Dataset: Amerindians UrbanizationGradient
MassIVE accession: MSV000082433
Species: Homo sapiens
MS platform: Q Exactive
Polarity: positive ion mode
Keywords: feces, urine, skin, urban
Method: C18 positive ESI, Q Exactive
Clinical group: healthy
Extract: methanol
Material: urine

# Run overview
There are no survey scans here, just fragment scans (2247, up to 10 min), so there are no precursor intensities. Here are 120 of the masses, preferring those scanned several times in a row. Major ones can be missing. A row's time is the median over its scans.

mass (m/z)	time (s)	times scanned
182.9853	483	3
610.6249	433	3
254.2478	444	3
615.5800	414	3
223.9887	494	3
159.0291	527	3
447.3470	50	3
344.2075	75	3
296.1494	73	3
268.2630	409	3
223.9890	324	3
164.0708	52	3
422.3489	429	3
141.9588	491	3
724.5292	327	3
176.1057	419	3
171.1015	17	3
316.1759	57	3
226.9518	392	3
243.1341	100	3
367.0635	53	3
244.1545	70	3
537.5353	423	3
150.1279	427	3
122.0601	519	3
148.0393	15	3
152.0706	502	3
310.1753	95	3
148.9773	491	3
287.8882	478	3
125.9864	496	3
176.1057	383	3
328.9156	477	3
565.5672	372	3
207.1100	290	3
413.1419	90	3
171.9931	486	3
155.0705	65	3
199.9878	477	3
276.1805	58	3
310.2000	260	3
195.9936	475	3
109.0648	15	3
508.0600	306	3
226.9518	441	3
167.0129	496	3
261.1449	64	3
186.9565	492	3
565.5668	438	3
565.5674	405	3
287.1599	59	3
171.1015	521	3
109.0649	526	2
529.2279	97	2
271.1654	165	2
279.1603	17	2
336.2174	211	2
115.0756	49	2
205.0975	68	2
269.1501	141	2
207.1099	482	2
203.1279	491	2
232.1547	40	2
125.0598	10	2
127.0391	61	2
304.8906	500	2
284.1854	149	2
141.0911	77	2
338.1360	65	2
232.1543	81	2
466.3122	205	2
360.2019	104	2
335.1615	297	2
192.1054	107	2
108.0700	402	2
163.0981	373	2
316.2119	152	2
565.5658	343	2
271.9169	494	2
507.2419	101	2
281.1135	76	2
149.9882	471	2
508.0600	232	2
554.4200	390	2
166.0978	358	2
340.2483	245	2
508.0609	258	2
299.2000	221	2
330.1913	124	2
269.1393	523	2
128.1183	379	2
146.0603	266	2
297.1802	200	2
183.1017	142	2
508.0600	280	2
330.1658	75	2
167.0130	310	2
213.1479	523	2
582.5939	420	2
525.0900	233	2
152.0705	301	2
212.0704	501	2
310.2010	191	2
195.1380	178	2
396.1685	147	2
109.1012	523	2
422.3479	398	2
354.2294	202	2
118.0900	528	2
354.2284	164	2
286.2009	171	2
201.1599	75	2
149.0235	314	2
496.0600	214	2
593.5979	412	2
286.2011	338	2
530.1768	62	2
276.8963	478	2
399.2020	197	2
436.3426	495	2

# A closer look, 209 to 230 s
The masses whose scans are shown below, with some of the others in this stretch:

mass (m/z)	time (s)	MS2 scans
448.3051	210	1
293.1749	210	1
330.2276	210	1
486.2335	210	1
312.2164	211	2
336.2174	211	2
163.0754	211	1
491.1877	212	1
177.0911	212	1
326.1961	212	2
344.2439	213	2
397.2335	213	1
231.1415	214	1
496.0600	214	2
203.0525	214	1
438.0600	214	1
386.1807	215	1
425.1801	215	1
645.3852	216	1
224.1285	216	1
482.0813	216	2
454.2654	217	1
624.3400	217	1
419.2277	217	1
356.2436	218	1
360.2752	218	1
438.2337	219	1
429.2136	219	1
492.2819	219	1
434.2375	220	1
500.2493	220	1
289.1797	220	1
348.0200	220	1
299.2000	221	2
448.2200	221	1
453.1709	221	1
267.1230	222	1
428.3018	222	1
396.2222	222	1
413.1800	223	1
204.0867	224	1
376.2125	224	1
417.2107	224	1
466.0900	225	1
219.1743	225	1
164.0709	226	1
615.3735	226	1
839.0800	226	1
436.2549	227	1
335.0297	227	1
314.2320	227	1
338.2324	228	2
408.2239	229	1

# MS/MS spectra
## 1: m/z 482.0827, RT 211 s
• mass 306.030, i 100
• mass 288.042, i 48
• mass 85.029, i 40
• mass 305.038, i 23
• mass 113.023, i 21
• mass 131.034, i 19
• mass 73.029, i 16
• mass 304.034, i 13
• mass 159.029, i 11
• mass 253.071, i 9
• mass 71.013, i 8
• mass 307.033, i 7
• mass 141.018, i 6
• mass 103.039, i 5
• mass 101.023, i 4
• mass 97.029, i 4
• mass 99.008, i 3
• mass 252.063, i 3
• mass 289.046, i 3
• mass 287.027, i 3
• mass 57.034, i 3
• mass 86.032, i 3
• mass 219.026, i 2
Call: Fragments with one fitting formula: 113.023 C5H5O3+, 85.029 C4H5O2+, 73.029 C3H5O2+, 71.013 C3H3O2+. Ranked ion formulas (unconfirmed): C22H16N3O10+, score 0.11.

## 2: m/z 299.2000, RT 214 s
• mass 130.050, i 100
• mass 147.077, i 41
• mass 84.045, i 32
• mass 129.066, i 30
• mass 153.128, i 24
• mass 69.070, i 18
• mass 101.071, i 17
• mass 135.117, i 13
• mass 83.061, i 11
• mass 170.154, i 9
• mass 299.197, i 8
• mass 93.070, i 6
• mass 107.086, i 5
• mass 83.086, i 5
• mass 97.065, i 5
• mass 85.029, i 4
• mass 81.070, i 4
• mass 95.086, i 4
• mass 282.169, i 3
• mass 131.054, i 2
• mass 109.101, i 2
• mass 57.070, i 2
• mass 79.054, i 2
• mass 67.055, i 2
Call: Fragments with one fitting formula: 153.128 C10H17O+, 135.117 C10H15+, 107.086 C8H11+, 93.070 C7H9+, 84.045 C4H6NO+, 83.086 C6H11+, 83.061 C4H7N2+, 69.070 C5H9+. Possible markers: 84.045 (glutamate or glutamine fragment).

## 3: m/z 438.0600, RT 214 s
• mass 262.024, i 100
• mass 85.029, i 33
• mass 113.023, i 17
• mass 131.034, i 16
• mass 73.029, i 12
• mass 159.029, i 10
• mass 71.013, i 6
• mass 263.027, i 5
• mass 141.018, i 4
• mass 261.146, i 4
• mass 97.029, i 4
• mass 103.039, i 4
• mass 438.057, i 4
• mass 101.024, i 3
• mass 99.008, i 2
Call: Fragments with one fitting formula: 113.023 C5H5O3+, 85.029 C4H5O2+, 73.029 C3H5O2+, 71.013 C3H3O2+. Ranked ion formulas (unconfirmed): C17H16N3O9S+, score 0.25; C19H17ClNO9+, score 0.18.

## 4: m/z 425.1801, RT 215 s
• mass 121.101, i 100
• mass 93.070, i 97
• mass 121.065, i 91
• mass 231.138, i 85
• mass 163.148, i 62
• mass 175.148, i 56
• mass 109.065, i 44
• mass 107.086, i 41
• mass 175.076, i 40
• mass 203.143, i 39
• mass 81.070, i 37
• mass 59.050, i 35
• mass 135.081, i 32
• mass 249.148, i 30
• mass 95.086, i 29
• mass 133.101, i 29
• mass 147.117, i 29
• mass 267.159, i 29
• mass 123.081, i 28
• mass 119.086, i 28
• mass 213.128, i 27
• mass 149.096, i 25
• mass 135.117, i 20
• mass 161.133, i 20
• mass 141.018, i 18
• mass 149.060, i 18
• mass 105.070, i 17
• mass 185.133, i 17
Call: Tentative composition C21H29O9+. Estimated probability 0.89.
Peak assignments:
  267.159 C15H23O4+
  249.148 C15H21O3+
  231.138 C15H19O2+
  213.128 C15H17O+
  203.143 C14H19O+
  185.133 C14H17+
  175.148 C13H19+
  175.076 C11H11O2+
  163.148 C12H19+
  161.133 C12H17+
  149.096 C10H13O+
  149.060 C9H9O2+
  147.117 C11H15+
  141.018 C6H5O4+
  135.117 C10H15+
  135.081 C9H11O+
  133.101 C10H13+
  123.081 C8H11O+
  121.101 C9H13+
  121.065 C8H9O+
  119.086 C9H11+
  109.065 C7H9O+
  107.086 C8H11+
  105.070 C8H9+
  95.086 C7H11+
  93.070 C7H9+
  81.070 C6H9+
  59.050 C3H7O+

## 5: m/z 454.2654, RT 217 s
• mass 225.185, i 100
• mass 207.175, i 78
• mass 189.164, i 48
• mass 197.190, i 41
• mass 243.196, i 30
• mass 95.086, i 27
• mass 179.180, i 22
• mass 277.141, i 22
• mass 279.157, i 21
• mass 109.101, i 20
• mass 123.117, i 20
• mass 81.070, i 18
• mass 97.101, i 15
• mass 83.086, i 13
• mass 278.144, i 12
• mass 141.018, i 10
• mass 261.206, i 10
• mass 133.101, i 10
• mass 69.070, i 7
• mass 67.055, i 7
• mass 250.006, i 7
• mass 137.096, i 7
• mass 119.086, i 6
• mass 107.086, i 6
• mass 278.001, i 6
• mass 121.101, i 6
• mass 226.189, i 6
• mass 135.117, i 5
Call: C20H40NO10+; most likely C20H36O10 as [M+NH4]+. No structure assigned. Estimated probability 0.98. Likely class: Fatty Acyls.
Peak assignments:
  261.206 C14H29O4+
  243.196 C14H27O3+
  225.185 C14H25O2+
  207.175 C14H23O+
  197.190 C13H25O+
  189.164 C14H21+
  179.180 C13H23+
  141.018 C6H5O4+
  137.096 C9H13O+
  135.117 C10H15+
  133.101 C10H13+
  123.117 C9H15+
  121.101 C9H13+
  119.086 C9H11+
  109.101 C8H13+
  107.086 C8H11+
  97.101 C7H13+
  95.086 C7H11+
  83.086 C6H11+
  81.070 C6H9+
  69.070 C5H9+
  67.055 C5H7+

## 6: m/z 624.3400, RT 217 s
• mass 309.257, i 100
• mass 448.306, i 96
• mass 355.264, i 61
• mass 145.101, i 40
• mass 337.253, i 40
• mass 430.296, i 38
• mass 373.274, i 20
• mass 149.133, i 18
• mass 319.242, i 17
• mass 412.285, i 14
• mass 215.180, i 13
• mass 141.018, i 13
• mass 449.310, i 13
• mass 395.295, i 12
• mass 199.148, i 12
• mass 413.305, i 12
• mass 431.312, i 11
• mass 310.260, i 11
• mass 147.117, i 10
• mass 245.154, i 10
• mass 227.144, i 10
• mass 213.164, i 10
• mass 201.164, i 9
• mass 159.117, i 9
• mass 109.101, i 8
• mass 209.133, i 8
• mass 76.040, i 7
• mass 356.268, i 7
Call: C32H50NO11+; most likely C32H49NO11 as [M+H]+. No structure assigned. Estimated probability 0.94. Likely class: Steroids and steroid derivatives.
Peak assignments:
  448.306 C26H42NO5+
  430.296 C26H40NO4+
  413.305 C27H41O3+
  412.285 C26H38NO3+
  395.295 C27H39O2+
  373.274 C24H37O3+
  355.264 C24H35O2+
  337.253 C24H33O+
  319.242 C24H31+
  309.257 C23H33+
  245.154 C16H21O2+
  227.144 C16H19O+
  215.180 C16H23+
  213.164 C16H21+
  209.133 C16H17+
  201.164 C15H21+
  199.148 C15H19+
  159.117 C12H15+
  149.133 C11H17+
  147.117 C11H15+
  145.101 C11H13+
  141.018 C6H5O4+
  109.101 C8H13+
  76.040 C2H6NO2+

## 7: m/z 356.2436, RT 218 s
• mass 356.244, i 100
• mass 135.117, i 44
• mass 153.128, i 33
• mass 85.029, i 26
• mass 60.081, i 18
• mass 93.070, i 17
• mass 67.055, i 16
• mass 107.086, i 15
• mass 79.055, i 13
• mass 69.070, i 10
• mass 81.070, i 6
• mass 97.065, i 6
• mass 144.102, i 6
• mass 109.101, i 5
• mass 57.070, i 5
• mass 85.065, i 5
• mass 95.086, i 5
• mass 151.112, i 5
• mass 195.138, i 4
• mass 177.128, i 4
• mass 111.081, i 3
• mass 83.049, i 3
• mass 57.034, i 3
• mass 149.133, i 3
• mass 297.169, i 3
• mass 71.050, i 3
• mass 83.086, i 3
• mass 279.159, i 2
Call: [M+H]+ of CAR 12:2;O, C19H33NO5 (rule-based lipid annotation).
Peak assignments:
  356.244 precursor
  297.169 C16H25O5+
  279.159 C16H23O4+
  195.138 C12H19O2+
  177.128 C12H17O+
  153.128 C10H17O+
  151.112 C10H15O+
  149.133 C11H17+
  144.102 C7H14NO2+
  135.117 C10H15+
  111.081 C7H11O+
  109.101 C8H13+
  107.086 C8H11+
  97.065 C6H9O+
  95.086 C7H11+
  93.070 C7H9+
  85.065 C5H9O+
  85.029 C4H5O2+
  83.086 C6H11+
  83.049 C5H7O+
  81.070 C6H9+
  79.055 C6H7+
  71.050 C4H7O+
  69.070 C5H9+
  67.055 C5H7+
  60.081 C3H10N+
  57.070 C4H9+
  57.034 C3H5O+

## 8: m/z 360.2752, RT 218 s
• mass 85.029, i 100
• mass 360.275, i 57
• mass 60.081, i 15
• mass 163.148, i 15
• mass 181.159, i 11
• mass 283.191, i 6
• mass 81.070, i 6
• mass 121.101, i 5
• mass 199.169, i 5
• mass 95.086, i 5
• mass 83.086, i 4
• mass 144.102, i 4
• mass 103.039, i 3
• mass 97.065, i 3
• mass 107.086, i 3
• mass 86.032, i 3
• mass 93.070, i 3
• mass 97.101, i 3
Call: acylcarnitine; CAR 12:0;O; C19H37NO5; [M+H]+.
Peak assignments:
  360.275 precursor
  283.191 C16H27O4+
  199.169 C12H23O2+
  181.159 C12H21O+
  163.148 C12H19+
  121.101 C9H13+
  95.086 C7H11+
  85.029 C4H5O2+
  81.070 C6H9+
  60.081 C3H10N+

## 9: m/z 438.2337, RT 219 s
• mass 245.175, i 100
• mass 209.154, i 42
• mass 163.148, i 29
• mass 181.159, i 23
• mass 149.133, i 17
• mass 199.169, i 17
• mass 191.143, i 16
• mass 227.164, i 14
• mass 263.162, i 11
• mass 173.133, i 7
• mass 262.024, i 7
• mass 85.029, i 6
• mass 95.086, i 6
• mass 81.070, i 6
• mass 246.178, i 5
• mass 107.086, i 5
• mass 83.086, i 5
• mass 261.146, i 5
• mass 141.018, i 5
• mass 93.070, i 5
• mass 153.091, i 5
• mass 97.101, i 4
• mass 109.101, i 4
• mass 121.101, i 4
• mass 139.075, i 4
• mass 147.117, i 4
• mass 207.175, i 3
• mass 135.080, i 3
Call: C19H36NO10+; most likely C19H32O10 as [M+NH4]+. No structure assigned. Estimated probability 0.96.
Peak assignments:
  245.175 C13H25O4+
  227.164 C13H23O3+
  209.154 C13H21O2+
  199.169 C12H23O2+
  191.143 C13H19O+
  181.159 C12H21O+
  173.133 C13H17+
  163.148 C12H19+
  153.091 C9H13O2+
  149.133 C11H17+
  141.018 C6H5O4+
  121.101 C9H13+
  109.101 C8H13+
  107.086 C8H11+
  97.101 C7H13+
  95.086 C7H11+
  93.070 C7H9+
  85.029 C4H5O2+
  83.086 C6H11+
  81.070 C6H9+

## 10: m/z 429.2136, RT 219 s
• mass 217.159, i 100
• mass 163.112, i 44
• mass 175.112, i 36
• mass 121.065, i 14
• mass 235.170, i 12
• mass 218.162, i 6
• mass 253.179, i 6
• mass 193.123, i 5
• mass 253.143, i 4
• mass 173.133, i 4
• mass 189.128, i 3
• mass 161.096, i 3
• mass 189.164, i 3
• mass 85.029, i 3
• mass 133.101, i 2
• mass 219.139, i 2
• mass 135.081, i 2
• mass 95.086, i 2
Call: C21H33O9+; most likely C21H32O9 as [M+H]+. No structure assigned. Estimated probability 0.86.
Peak assignments:
  235.170 C15H23O2+
  217.159 C15H21O+
  193.123 C12H17O2+
  175.112 C12H15O+
  163.112 C11H15O+
  121.065 C8H9O+

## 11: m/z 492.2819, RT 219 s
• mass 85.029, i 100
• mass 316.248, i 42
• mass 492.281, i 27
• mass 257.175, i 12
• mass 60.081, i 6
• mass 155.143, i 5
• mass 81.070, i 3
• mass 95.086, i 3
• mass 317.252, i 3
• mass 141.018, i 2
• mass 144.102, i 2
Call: Tentative composition C23H42NO10+. A better scan would help confirm this. Estimated probability 0.85.
Peak assignments:
  492.281 precursor
  316.248 C17H34NO4+
  257.175 C14H25O4+
  155.143 C10H19O+
  85.029 C4H5O2+

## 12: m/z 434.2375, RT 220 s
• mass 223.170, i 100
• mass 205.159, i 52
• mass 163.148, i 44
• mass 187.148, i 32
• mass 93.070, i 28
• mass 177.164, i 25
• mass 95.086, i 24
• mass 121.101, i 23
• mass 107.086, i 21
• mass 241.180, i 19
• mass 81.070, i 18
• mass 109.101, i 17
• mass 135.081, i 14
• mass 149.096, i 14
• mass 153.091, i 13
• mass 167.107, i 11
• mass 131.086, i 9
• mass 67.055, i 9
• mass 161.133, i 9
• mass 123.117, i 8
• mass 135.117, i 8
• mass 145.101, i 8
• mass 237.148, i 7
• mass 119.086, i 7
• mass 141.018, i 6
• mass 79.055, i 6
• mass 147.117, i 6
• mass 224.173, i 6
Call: C20H36NO9+; most likely C20H32O9 as [M+NH4]+. No structure assigned. Estimated probability 0.99.
Peak assignments:
  241.180 C14H25O3+
  237.148 C14H21O3+
  223.170 C14H23O2+
  205.159 C14H21O+
  187.148 C14H19+
  177.164 C13H21+
  167.107 C10H15O2+
  163.148 C12H19+
  161.133 C12H17+
  153.091 C9H13O2+
  149.096 C10H13O+
  147.117 C11H15+
  145.101 C11H13+
  141.018 C6H5O4+
  135.117 C10H15+
  135.081 C9H11O+
  131.086 C10H11+
  123.117 C9H15+
  121.101 C9H13+
  119.086 C9H11+
  109.101 C8H13+
  107.086 C8H11+
  95.086 C7H11+
  93.070 C7H9+
  81.070 C6H9+
  79.055 C6H7+
  67.055 C5H7+

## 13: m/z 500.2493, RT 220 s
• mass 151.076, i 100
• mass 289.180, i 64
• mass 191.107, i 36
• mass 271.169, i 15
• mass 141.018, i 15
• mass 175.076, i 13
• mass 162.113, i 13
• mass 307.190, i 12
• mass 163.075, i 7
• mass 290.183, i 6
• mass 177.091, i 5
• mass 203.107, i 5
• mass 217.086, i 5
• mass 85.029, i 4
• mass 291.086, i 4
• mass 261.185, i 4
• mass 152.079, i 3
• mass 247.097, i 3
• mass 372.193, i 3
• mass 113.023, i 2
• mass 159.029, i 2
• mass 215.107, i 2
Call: C24H38NO10+; most likely C24H34O10 as [M+NH4]+. No structure assigned. Estimated probability 0.99.
Peak assignments:
  307.190 C18H27O4+
  289.180 C18H25O3+
  271.169 C18H23O2+
  217.086 C13H13O3+
  203.107 C13H15O2+
  191.107 C12H15O2+
  177.091 C11H13O2+
  175.076 C11H11O2+
  163.075 C10H11O2+
  162.113 C7H16NO3+
  151.076 C9H11O2+
  141.018 C6H5O4+
  85.029 C4H5O2+

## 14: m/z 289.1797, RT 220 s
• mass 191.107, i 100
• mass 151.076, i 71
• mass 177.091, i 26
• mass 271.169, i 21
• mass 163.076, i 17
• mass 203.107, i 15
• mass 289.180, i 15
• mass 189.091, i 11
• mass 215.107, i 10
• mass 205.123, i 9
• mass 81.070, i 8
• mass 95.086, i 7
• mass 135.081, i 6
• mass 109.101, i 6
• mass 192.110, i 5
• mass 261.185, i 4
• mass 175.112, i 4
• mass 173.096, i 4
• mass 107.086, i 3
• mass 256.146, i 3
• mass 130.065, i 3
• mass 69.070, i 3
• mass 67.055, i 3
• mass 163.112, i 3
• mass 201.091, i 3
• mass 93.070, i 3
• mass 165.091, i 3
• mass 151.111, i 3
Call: Ion formula C18H25O3+; adduct and structure open. Estimated probability 0.99.
Peak assignments:
  289.180 precursor
  271.169 C18H23O2+
  261.185 C17H25O2+
  215.107 C14H15O2+
  205.123 C13H17O2+
  203.107 C13H15O2+
  191.107 C12H15O2+
  189.091 C12H13O2+
  177.091 C11H13O2+
  163.076 C10H11O2+
  151.076 C9H11O2+
  135.081 C9H11O+
  109.101 C8H13+
  95.086 C7H11+
  81.070 C6H9+

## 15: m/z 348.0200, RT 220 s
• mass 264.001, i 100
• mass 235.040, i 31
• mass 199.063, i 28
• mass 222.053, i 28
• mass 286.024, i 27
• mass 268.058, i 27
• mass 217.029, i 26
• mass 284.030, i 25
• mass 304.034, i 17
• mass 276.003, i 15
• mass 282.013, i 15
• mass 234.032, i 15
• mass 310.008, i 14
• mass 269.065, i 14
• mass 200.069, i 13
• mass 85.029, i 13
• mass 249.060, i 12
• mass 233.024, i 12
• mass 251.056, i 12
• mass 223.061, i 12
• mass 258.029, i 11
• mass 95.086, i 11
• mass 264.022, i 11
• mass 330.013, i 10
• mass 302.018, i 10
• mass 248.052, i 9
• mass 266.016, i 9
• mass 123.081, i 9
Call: Fragments with one fitting formula: 123.081 C8H11O+, 95.086 C7H11+, 85.029 C4H5O2+.

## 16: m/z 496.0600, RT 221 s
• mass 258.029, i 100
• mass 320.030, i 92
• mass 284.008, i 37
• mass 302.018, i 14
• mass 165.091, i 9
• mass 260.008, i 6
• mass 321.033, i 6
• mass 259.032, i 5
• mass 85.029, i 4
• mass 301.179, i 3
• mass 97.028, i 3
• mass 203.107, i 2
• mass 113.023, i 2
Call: Precursor loses C6H8O6 to 320.030.

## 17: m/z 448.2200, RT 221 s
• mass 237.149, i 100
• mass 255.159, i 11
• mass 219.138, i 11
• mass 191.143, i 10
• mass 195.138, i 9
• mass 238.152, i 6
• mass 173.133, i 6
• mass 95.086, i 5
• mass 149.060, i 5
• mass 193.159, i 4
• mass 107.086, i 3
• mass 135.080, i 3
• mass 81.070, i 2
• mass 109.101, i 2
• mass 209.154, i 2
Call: C20H34NO10+; most likely C20H30O10 as [M+NH4]+. No structure assigned. Estimated probability 0.84.
Peak assignments:
  255.159 C14H23O4+
  237.149 C14H21O3+
  219.138 C14H19O2+
  195.138 C12H19O2+
  191.143 C13H19O+
  173.133 C13H17+
  149.060 C9H9O2+
  95.086 C7H11+

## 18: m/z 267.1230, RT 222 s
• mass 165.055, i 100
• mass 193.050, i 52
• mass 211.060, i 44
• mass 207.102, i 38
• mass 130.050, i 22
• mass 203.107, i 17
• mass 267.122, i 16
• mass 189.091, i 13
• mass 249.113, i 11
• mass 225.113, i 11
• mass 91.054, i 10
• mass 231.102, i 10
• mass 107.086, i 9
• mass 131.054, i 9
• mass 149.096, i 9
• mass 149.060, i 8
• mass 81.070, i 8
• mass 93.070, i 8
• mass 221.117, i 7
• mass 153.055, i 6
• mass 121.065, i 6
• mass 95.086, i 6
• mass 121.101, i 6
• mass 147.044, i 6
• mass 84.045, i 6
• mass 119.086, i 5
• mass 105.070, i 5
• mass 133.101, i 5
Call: Ion formula C14H19O5+; adduct and structure open. Estimated probability 1.00.
Peak assignments:
  267.122 precursor
  249.113 C14H17O4+
  231.102 C14H15O3+
  225.113 C12H17O4+
  221.117 C13H17O3+
  211.060 C10H11O5+
  207.102 C12H15O3+
  203.107 C13H15O2+
  193.050 C10H9O4+
  189.091 C12H13O2+
  165.055 C9H9O3+
  153.055 C8H9O3+
  149.096 C10H13O+
  149.060 C9H9O2+
  147.044 C9H7O2+
  133.101 C10H13+
  121.101 C9H13+
  121.065 C8H9O+
  119.086 C9H11+
  107.086 C8H11+
  105.070 C8H9+
  95.086 C7H11+
  93.070 C7H9+
  91.054 C7H7+
  81.070 C6H9+

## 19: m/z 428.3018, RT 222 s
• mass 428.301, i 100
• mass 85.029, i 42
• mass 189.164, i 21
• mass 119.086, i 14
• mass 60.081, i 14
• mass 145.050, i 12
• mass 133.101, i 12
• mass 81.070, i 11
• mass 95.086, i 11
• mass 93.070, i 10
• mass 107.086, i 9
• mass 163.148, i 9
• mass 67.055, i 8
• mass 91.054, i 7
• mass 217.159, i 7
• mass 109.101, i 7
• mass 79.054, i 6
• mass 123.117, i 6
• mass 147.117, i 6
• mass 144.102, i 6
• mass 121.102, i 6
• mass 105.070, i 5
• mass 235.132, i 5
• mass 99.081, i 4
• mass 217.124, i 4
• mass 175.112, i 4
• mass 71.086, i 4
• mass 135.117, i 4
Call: acylcarnitine; CAR 16:2;O2; C23H41NO6; [M+H]+.
Peak assignments:
  428.301 precursor
  235.132 C14H19O3+
  217.159 C15H21O+
  189.164 C14H21+
  175.112 C12H15O+
  163.148 C12H19+
  147.117 C11H15+
  145.050 C6H9O4+
  144.102 C7H14NO2+
  135.117 C10H15+
  133.101 C10H13+
  123.117 C9H15+
  121.102 C9H13+
  119.086 C9H11+
  109.101 C8H13+
  107.086 C8H11+
  105.070 C8H9+
  99.081 C6H11O+
  95.086 C7H11+
  93.070 C7H9+
  91.054 C7H7+
  85.029 C4H5O2+
  81.070 C6H9+
  79.054 C6H7+
  71.086 C5H11+
  67.055 C5H7+
  60.081 C3H10N+

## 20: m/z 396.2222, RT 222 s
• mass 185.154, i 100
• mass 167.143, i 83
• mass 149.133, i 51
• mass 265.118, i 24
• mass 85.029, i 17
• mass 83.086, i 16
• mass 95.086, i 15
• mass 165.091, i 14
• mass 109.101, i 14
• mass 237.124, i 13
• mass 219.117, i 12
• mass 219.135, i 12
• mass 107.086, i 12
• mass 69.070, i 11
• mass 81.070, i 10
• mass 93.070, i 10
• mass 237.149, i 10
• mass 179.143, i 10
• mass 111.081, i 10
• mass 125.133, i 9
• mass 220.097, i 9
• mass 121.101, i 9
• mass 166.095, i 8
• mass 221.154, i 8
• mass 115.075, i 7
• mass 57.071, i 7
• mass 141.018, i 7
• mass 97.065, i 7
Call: C17H34NO9+; most likely C17H30O9 as [M+NH4]+. No structure assigned. Estimated probability 0.94.
Peak assignments:
  237.149 C14H21O3+
  221.154 C14H21O2+
  185.154 C11H21O2+
  179.143 C12H19O+
  167.143 C11H19O+
  165.091 C10H13O2+
  149.133 C11H17+
  141.018 C6H5O4+
  125.133 C9H17+
  121.101 C9H13+
  115.075 C6H11O2+
  111.081 C7H11O+
  109.101 C8H13+
  107.086 C8H11+
  97.065 C6H9O+
  95.086 C7H11+
  93.070 C7H9+
  85.029 C4H5O2+
  83.086 C6H11+
  81.070 C6H9+
  69.070 C5H9+
  57.071 C4H9+

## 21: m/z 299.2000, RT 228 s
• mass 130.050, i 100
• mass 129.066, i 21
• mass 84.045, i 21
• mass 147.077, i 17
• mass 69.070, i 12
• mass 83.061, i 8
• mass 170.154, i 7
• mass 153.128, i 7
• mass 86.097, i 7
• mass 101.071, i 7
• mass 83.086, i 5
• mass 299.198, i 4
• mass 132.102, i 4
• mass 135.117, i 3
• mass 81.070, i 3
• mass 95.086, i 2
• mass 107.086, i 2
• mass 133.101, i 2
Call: Fragments with one fitting formula: 153.128 C10H17O+, 86.097 C5H12N+, 84.045 C4H6NO+, 83.061 C4H7N2+, 69.070 C5H9+. Possible markers: 84.045 (glutamate or glutamine fragment).

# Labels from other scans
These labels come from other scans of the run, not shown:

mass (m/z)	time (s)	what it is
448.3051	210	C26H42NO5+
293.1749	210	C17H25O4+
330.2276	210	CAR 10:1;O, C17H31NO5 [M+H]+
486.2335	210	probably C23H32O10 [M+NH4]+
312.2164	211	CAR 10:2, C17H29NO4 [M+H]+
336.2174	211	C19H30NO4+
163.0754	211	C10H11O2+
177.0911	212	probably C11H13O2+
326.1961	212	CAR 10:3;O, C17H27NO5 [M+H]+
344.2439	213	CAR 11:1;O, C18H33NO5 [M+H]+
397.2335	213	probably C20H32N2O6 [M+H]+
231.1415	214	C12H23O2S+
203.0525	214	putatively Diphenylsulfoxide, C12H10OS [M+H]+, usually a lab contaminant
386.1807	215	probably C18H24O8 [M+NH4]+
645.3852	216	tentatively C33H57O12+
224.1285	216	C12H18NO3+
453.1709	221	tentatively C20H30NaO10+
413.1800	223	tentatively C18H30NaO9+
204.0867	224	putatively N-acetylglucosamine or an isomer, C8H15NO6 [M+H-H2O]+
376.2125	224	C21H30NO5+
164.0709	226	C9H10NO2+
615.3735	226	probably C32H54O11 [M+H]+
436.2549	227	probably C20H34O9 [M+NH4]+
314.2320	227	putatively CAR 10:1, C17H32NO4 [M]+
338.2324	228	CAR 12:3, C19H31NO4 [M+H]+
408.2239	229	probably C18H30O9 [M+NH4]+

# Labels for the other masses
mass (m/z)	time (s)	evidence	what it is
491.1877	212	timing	probably [M+Na]+ of the molecule that gives 486.2335 (C23H32O10)
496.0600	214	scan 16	no label
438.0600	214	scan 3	no label
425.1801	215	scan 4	tentatively C21H29O9+
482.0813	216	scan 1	no label
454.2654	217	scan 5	probably C20H36O10 [M+NH4]+
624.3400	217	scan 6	probably C32H49NO11 [M+H]+
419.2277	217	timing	probably [M+H-H2O]+ of the molecule that gives 454.2654 (C20H36O10)
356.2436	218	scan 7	CAR 12:2;O, C19H33NO5 [M+H]+
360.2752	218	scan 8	CAR 12:0;O, C19H37NO5 [M+H]+
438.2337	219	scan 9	probably C19H32O10 [M+NH4]+
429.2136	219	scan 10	probably C21H32O9 [M+H]+
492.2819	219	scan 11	tentatively C23H42NO10+
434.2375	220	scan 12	probably C20H32O9 [M+NH4]+
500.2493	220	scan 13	probably C24H34O10 [M+NH4]+
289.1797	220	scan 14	C18H25O3+
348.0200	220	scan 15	no label
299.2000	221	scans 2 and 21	no label
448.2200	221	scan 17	probably C20H30O10 [M+NH4]+
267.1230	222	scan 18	C14H19O5+
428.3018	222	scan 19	CAR 16:2;O2, C23H41NO6 [M+H]+
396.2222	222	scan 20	probably C17H30O9 [M+NH4]+
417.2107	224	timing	probably [M+H]+ of the molecule that gives 434.2375 (C20H32O9)
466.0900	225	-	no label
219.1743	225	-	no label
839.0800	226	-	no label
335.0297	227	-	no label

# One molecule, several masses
- At 210 s, 2 masses probably come from one molecule, C23H32O10: 486.2335 [M+NH4]+ and 491.1877 [M+Na]+.
- At 217 s, 2 masses probably come from one molecule, C20H36O10: 454.2654 [M+NH4]+ and 419.2277 [M+H-H2O]+.
- At 220 s, 2 masses probably come from one molecule, C20H32O9: 434.2375 [M+NH4]+ and 417.2107 [M+H]+.